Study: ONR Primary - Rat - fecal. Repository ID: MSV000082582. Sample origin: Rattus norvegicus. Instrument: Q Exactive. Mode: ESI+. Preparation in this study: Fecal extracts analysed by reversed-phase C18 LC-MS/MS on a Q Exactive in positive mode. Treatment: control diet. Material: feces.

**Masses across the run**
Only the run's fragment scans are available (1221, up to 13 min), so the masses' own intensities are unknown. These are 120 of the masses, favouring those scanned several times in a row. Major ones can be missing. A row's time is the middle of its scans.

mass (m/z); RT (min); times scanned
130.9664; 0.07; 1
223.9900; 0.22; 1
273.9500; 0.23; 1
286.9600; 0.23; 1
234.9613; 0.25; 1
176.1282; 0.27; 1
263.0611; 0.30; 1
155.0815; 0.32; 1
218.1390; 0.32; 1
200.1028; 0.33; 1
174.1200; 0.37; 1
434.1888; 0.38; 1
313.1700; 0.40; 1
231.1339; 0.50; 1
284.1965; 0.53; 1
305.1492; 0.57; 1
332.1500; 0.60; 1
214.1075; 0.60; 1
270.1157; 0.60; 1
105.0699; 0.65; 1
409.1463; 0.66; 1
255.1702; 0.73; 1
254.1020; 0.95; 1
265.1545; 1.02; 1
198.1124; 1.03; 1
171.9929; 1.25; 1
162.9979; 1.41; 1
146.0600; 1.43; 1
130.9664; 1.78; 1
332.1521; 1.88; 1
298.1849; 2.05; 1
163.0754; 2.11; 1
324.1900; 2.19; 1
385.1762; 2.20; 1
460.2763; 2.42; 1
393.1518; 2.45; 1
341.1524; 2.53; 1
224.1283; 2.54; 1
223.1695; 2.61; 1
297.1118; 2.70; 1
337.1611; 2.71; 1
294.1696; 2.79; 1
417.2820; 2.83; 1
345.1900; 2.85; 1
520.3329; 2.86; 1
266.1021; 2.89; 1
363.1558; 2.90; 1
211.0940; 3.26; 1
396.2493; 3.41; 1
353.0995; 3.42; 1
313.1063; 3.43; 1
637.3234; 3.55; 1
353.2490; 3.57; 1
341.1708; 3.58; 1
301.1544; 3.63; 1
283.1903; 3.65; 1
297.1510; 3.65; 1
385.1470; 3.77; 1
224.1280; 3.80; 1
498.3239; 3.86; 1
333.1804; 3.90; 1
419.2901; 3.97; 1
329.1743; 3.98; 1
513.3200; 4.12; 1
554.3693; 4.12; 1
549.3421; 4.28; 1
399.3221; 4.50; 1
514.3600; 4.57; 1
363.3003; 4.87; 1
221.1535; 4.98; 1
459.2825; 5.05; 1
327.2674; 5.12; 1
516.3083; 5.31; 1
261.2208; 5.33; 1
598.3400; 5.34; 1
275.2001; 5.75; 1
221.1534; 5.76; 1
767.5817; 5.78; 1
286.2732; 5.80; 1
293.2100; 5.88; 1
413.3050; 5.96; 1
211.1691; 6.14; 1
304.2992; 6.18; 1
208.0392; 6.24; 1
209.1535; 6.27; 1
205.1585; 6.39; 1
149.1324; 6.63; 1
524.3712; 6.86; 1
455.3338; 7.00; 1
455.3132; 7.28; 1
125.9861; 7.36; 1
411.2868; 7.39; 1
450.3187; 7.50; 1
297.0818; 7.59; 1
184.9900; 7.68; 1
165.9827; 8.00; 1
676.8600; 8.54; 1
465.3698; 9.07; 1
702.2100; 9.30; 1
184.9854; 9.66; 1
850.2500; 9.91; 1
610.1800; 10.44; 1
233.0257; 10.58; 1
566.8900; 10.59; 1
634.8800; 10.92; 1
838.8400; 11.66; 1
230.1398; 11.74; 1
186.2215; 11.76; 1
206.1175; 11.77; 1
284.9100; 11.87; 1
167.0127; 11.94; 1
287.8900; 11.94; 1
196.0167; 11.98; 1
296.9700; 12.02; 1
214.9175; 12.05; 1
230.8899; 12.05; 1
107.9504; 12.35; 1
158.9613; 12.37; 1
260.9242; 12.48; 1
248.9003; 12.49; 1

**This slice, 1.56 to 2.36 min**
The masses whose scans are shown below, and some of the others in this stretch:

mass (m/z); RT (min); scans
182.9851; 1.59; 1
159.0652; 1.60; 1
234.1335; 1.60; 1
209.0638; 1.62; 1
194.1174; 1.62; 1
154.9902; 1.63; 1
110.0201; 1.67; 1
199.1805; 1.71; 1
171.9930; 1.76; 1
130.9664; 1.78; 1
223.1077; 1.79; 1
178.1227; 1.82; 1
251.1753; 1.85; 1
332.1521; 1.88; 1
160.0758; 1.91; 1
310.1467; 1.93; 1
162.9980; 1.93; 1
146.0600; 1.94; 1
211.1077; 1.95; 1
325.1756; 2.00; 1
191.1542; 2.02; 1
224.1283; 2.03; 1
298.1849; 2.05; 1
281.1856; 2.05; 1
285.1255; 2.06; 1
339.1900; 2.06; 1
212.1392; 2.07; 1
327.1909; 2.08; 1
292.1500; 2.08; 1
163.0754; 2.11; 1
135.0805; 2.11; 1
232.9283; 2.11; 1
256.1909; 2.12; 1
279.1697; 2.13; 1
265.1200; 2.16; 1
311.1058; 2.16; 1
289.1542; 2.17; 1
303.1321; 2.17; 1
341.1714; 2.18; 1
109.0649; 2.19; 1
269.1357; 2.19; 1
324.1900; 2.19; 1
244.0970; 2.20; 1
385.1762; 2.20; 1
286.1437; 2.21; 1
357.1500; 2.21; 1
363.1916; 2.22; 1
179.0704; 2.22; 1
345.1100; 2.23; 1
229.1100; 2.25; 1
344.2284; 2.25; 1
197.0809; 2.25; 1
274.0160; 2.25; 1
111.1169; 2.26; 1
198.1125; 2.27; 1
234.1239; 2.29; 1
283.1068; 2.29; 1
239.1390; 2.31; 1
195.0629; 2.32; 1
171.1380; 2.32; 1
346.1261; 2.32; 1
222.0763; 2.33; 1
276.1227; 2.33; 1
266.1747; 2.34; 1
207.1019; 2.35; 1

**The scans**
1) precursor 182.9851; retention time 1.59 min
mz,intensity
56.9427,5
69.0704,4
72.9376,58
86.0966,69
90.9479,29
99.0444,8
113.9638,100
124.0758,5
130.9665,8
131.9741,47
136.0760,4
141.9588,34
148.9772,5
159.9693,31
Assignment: Likely inorganic or metal-containing ion.

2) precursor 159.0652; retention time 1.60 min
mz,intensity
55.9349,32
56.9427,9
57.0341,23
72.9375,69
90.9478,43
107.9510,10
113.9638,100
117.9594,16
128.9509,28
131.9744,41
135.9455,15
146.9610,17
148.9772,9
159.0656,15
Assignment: Ion formula probably C7H11O4+. This spectrum alone may not be enough to confirm it. Some main peaks are unassigned, so the spectrum may be mixed.

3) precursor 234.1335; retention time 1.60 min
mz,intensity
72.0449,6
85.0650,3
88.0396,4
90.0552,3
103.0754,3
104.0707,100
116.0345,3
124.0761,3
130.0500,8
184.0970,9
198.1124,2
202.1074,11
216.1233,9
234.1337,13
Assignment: [M+H]+ of C10H19NO5; best candidate, uncertain: Methyl pantothenate, COC(=O)CCNC(=O)C(O)C(C)(C)CO. Class: Carboxylic acids and derivatives.
Possible structures for C10H19NO5 [M+H]+ (probability):
- Methyl pantothenate, COC(=O)CCNC(=O)C(O)C(C)(C)CO: 0.64
- none of these: 0.36
Fragment ions:
- 234.1337 C10H20NO5+ precursor
- 216.1233 C10H18NO4+ (H2O lost)
- 202.1074 C9H16NO4+ (CH4O lost)
- 184.0970 C9H14NO3+
- 130.0500 C5H8NO3+
- 104.0707 C4H10NO2+
- 72.0449 C3H6NO+

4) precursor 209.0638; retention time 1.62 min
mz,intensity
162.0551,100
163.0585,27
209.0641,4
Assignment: Ion C10H10NO4+, likely [M+H]+ of C10H9NO4; structure open. The selected precursor is its M+1 isotope peak.

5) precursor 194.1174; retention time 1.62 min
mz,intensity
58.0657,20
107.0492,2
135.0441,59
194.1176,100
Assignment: Tentatively (4-carboxyphenyl)methyl-trimethylazanium, C[N+](C)(C)Cc1ccc(C(=O)O)cc1 or a related isomer (C11H16NO2, [M]+).
Possible structures for C11H16NO2 [M]+ (probability):
- (4-carboxyphenyl)methyl-trimethylazanium, C[N+](C)(C)Cc1ccc(C(=O)O)cc1: 0.48
- (3-carboxyphenyl)methyl-trimethylazanium, C[N+](C)(C)Cc1cccc(C(=O)O)c1: 0.06
- none of these: 0.46
Fragment ions:
- 194.1176 C11H16NO2+ precursor
- 135.0441 C8H7O2+ (C3H9N lost)
- 58.0657 C3H8N+

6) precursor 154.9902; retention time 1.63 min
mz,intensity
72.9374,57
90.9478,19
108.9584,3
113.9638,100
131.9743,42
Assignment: Likely inorganic or metal-containing ion.

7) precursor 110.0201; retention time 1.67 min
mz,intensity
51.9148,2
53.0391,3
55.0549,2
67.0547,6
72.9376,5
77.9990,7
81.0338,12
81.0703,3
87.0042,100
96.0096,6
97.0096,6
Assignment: Likely inorganic or metal-containing ion. A better scan would help confirm this.

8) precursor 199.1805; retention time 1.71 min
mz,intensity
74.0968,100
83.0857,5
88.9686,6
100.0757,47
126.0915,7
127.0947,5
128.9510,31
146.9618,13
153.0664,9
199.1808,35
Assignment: Ion C11H23N2O+, likely [M+H]+ of C11H22N2O; structure open. Class: Organic carbonic acids and derivatives.
Possible structures for C11H22N2O [M+H]+ (probability):
- 3-cyclohexyl-1,1-diethylurea, CCN(CC)C(=O)NC1CCCCC1: 0.18
- none of these: 0.82
Fragment ions:
- 199.1808 C11H23N2O+ precursor
- 126.0915 C7H12NO+ (C4H11N lost)
- 100.0757 C5H10NO+ (C6H13N lost)
- 83.0857 C6H11+
- 74.0968 C4H12N+

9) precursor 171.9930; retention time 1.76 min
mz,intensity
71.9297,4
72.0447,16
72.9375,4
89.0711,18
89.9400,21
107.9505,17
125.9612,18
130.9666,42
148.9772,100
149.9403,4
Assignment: Likely inorganic or metal-containing ion.

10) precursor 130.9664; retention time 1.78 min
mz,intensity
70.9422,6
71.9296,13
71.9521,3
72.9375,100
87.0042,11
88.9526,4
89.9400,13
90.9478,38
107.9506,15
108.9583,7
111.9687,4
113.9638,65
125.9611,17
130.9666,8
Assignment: Likely inorganic or metal-containing ion.

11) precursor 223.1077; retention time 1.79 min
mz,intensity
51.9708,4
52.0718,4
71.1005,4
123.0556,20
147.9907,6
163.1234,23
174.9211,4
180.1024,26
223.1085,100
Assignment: [M]+ of C11H15N2O3; best candidate, uncertain: 5-(3-carbamoylpyridin-1-ium-1-yl)pentanoic acid, NC(=O)c1ccc[n+](CCCCC(=O)O)c1. A better scan would help confirm this.
Possible structures for C11H15N2O3 [M]+ (probability):
- 5-(3-carbamoylpyridin-1-ium-1-yl)pentanoic acid, NC(=O)c1ccc[n+](CCCCC(=O)O)c1: 0.67
- none of these: 0.33
Fragment ions:
- 223.1085 C11H15N2O3+ precursor
- 180.1024 C10H14NO2+ (HNCO lost)
- 123.0556 C6H7N2O+

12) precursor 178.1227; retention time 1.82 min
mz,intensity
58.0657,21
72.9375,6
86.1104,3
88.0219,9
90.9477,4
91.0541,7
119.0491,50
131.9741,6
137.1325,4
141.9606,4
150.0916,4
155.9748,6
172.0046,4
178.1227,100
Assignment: The ion is C11H16NO+. A better scan would help confirm this.
Fragment ions:
- 178.1227 C11H16NO+ precursor
- 150.0916 C9H12NO+ (C2H4 lost)
- 119.0491 C8H7O+ (C3H9N lost)
- 91.0541 C7H7+ (C4H9NO lost)
- 58.0657 C3H8N+

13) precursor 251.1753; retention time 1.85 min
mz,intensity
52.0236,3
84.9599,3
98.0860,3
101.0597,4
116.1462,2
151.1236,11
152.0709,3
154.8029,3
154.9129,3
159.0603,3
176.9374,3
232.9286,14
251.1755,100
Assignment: Low-mass fragments fit 152.0709 C8H10NO2+, 151.1236 C9H15N2+, 101.0597 C5H9O2+.

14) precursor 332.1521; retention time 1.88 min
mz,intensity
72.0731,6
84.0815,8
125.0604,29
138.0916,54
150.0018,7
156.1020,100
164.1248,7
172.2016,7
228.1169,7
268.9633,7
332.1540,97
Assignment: Ion formula probably C15H26NO5S+.
Fragment ions:
- 332.1540 C15H26NO5S+ precursor
- 156.1020 C8H14NO2+
- 150.0018 C7H4NOS+
- 138.0916 C8H12NO+
- 125.0604 C7H9O2+
- 84.0815 C5H10N+

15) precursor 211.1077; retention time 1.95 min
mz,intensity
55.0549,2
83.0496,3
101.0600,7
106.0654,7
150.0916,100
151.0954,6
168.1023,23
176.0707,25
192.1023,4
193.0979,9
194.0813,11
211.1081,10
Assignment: Ion C10H15N2O3+, likely [M+H]+ of C10H14N2O3; structure open.
Possible structures for C10H14N2O3 [M+H]+ (probability):
- NC(=O)c1ccn(CCCCC(=O)O)c1 (in silico): 0.10
- none of these: 0.90
Fragment ions:
- 211.1081 C10H15N2O3+ precursor
- 194.0813 C10H12NO3+ (NH3 lost)
- 193.0979 C10H13N2O2+ (H2O lost)
- 176.0707 C10H10NO2+ (H2O + NH3 lost)
- 168.1023 C9H14NO2+ (HNCO lost)
- 150.0916 C9H12NO+ (CH3NO2 lost)
- 106.0654 C7H8N+
- 101.0600 C5H9O2+

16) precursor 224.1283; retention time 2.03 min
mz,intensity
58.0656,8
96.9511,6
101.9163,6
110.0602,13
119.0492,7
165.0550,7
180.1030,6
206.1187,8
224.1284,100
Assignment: The ion is C12H18NO3+.
Fragment ions:
- 224.1284 C12H18NO3+ precursor
- 180.1030 C10H14NO2+ (C2H4O lost)
- 165.0550 C9H9O3+ (C3H9N lost)
- 119.0492 C8H7O+
- 110.0602 C6H8NO+
- 58.0656 C3H8N+

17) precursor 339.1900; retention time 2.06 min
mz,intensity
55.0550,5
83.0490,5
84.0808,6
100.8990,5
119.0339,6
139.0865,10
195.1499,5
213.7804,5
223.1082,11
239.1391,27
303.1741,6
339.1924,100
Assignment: Low-mass fragments fit 139.0865 C7H11N2O+, 84.0808 C5H10N+, 55.0550 C4H7+. Formula candidates: C17H27N2O5+ 0.22.

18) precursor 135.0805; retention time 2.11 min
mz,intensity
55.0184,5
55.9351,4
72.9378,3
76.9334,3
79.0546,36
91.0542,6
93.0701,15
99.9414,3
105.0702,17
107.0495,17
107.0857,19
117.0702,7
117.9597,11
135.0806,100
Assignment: The ion is C9H11O+.
Fragment ions:
- 135.0806 C9H11O+ precursor
- 117.0702 C9H9+ (H2O lost)
- 107.0857 C8H11+ (CO lost)
- 107.0495 C7H7O+ (C2H4 lost)
- 105.0702 C8H9+ (CH2O lost)
- 93.0701 C7H9+ (C2H2O lost)
- 91.0542 C7H7+ (C2H4O lost)
- 79.0546 C6H7+ (C3H4O lost)
- 55.0184 C3H3O+ (C6H8 lost)

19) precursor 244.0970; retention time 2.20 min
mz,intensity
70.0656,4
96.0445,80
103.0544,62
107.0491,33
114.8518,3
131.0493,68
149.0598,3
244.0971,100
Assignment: The ion is C14H14NO3+.
Fragment ions:
- 244.0971 C14H14NO3+ precursor
- 149.0598 C9H9O2+ (C5H5NO lost)
- 131.0493 C9H7O+
- 107.0491 C7H7O+
- 103.0544 C8H7+
- 96.0445 C5H6NO+
- 70.0656 C4H8N+

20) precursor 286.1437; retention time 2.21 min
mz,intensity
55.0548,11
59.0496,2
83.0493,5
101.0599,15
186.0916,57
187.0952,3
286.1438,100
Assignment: The ion is C17H20NO3+.
Fragment ions:
- 286.1438 C17H20NO3+ precursor
- 186.0916 C12H12NO+
- 101.0599 C5H9O2+
- 83.0493 C5H7O+
- 55.0548 C4H7+

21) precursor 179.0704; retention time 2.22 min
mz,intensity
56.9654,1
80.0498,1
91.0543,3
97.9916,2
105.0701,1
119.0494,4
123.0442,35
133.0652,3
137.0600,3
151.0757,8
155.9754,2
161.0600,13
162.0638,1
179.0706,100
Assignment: The ion is C10H11O3+.
Fragment ions:
- 179.0706 C10H11O3+ precursor
- 161.0600 C10H9O2+ (H2O lost)
- 151.0757 C9H11O2+ (CO lost)
- 137.0600 C8H9O2+ (C2H2O lost)
- 133.0652 C9H9O+ (CH2O2 lost)
- 123.0442 C7H7O2+ (C3H4O lost)
- 119.0494 C8H7O+ (C2H4O2 lost)
- 91.0543 C7H7+ (C3H4O3 lost)

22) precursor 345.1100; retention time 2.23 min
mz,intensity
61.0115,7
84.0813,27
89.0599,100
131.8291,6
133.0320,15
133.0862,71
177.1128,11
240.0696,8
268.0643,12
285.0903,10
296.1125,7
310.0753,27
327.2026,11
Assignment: Mass differences fit C2H4O2 to 285.0903. Low-mass fragments fit 133.0862 C6H13O3+, 89.0599 C4H9O2+, 84.0813 C5H10N+. Formula candidates: C14H21N2O6S+ 0.09.

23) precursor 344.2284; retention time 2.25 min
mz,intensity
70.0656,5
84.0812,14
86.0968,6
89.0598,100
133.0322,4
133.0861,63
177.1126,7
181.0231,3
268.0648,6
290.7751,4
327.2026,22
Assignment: C14H30O8, seen as [M+NH4]+; assigned to heptaethylene glycol, OCCOCCOCCOCCOCCOCCOCCO. Class: Organooxygen compounds.
Possible structures for C14H30O8 [M+NH4]+ (probability):
- heptaethylene glycol, OCCOCCOCCOCCOCCOCCOCCO: 0.93
- none of these: 0.07
Fragment ions:
- 327.2026 C14H31O8+ (NH3 lost)
- 177.1126 C8H17O4+
- 133.0861 C6H13O3+
- 89.0598 C4H9O2+

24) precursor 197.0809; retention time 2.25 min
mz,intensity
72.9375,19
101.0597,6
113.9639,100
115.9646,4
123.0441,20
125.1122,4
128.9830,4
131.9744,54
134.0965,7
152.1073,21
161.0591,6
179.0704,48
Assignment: Likely inorganic or metal-containing ion.

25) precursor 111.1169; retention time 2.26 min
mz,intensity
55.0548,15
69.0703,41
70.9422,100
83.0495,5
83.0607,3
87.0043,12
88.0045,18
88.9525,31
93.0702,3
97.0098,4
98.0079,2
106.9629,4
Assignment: The ion is C8H15+. A better scan would help confirm this. Some main peaks are unassigned, so the spectrum may be mixed.

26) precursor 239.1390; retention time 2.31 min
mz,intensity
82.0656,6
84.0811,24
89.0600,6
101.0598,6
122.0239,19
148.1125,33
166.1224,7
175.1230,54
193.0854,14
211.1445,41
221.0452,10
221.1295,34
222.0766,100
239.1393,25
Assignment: Ion C12H19N2O3+, likely [M+H]+ of C12H18N2O3; structure open.
Fragment ions:
- 239.1393 C12H19N2O3+ precursor
- 221.1295 C12H17N2O2+ (H2O lost)
- 211.1445 C11H19N2O2+ (CO lost)
- 193.0854 C11H13O3+ (CH6N2 lost)
- 175.1230 C11H15N2+ (CH2O2 + H2O lost)
- 166.1224 C10H16NO+ (C2H3NO2 lost)
- 148.1125 C10H14N+ (C2H5NO3 lost)
- 122.0239 C6H4NO2+
- 101.0598 C5H9O2+
- 84.0811 C5H10N+
- 82.0656 C5H8N+

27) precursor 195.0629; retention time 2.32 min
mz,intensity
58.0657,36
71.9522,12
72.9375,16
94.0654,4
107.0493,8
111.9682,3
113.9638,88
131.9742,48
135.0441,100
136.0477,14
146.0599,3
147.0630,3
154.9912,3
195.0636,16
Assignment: Low-mass fragments fit 58.0657 C3H8N+.

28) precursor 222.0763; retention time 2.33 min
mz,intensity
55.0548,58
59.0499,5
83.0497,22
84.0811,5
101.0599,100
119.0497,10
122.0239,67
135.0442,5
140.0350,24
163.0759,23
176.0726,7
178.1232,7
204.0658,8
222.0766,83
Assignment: The ion is C11H12NO4+. Another ion of the same compound would help confirm this.
Fragment ions:
- 222.0766 C11H12NO4+ precursor
- 204.0658 C11H10NO3+ (H2O lost)
- 163.0759 C10H11O2+ (CHNO2 lost)
- 140.0350 C6H6NO3+ (C5H6O lost)
- 135.0442 C8H7O2+ (C3H5NO2 lost)
- 122.0239 C6H4NO2+
- 119.0497 C8H7O+
- 101.0599 C5H9O2+
- 83.0497 C5H7O+
- 59.0499 C3H7O+
- 55.0548 C4H7+

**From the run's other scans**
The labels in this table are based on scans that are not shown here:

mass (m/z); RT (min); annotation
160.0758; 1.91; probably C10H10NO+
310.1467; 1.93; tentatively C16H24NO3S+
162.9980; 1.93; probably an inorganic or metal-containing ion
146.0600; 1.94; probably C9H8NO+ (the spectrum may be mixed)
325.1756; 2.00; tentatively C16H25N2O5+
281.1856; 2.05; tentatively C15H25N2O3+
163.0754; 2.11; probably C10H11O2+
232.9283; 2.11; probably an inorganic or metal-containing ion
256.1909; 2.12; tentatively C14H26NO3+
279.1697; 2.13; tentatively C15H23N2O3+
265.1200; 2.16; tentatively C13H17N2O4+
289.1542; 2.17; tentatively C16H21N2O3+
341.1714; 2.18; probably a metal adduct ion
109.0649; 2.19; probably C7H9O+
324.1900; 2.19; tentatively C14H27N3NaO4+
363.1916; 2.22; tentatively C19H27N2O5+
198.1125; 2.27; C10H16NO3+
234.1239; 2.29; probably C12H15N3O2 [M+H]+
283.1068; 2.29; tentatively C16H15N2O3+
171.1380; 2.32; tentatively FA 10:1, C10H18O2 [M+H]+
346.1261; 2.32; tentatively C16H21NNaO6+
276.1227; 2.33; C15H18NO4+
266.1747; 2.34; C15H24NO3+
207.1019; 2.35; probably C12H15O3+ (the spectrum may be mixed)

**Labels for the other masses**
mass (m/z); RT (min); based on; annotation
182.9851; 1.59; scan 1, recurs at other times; probably an inorganic or metal-containing ion (perhaps background, or a peak's tail)
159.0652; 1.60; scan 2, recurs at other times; tentatively C7H11O4+ (the spectrum may be mixed) (perhaps background, or a peak's tail)
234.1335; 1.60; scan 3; tentatively Methyl pantothenate, C10H19NO5 [M+H]+
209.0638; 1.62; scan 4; perhaps an isotope peak of C10H10NO4+
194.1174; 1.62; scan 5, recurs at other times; tentatively (4-carboxyphenyl)methyl-trimethylazanium or an isomer, C11H16NO2 [M]+, usually a lab contaminant (perhaps background, or a peak's tail)
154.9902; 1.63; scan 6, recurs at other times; probably an inorganic or metal-containing ion (perhaps background, or a peak's tail)
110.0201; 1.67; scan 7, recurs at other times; probably an inorganic or metal-containing ion (perhaps background, or a peak's tail)
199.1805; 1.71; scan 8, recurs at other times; probably C11H22N2O [M+H]+ (perhaps background, or a peak's tail)
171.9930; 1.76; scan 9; probably an inorganic or metal-containing ion
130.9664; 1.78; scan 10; probably an inorganic or metal-containing ion
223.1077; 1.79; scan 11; tentatively 5-(3-carbamoylpyridin-1-ium-1-yl)pentanoic acid, C11H15N2O3 [M]+
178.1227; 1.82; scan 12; probably C11H16NO+
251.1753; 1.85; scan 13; unknown
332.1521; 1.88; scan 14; tentatively C15H26NO5S+
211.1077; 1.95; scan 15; probably C10H14N2O3 [M+H]+
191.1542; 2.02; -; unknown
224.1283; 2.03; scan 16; C12H18NO3+
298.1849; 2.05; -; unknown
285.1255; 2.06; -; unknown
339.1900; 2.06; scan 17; unknown
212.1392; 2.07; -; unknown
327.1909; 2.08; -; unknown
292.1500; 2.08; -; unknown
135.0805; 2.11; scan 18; C9H11O+
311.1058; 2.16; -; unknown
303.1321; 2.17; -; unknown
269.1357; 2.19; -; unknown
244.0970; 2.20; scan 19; C14H14NO3+
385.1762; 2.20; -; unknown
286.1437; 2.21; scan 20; C17H20NO3+
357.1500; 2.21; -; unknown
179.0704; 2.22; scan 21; C10H11O3+
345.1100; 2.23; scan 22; unknown
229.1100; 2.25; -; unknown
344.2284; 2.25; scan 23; heptaethylene glycol, C14H30O8 [M+NH4]+, usually a lab contaminant
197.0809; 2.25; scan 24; probably an inorganic or metal-containing ion
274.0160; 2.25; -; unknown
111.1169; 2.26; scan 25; probably C8H15+ (the spectrum may be mixed)
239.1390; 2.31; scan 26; probably C12H18N2O3 [M+H]+
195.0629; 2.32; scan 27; unknown
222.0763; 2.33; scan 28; probably C11H12NO4+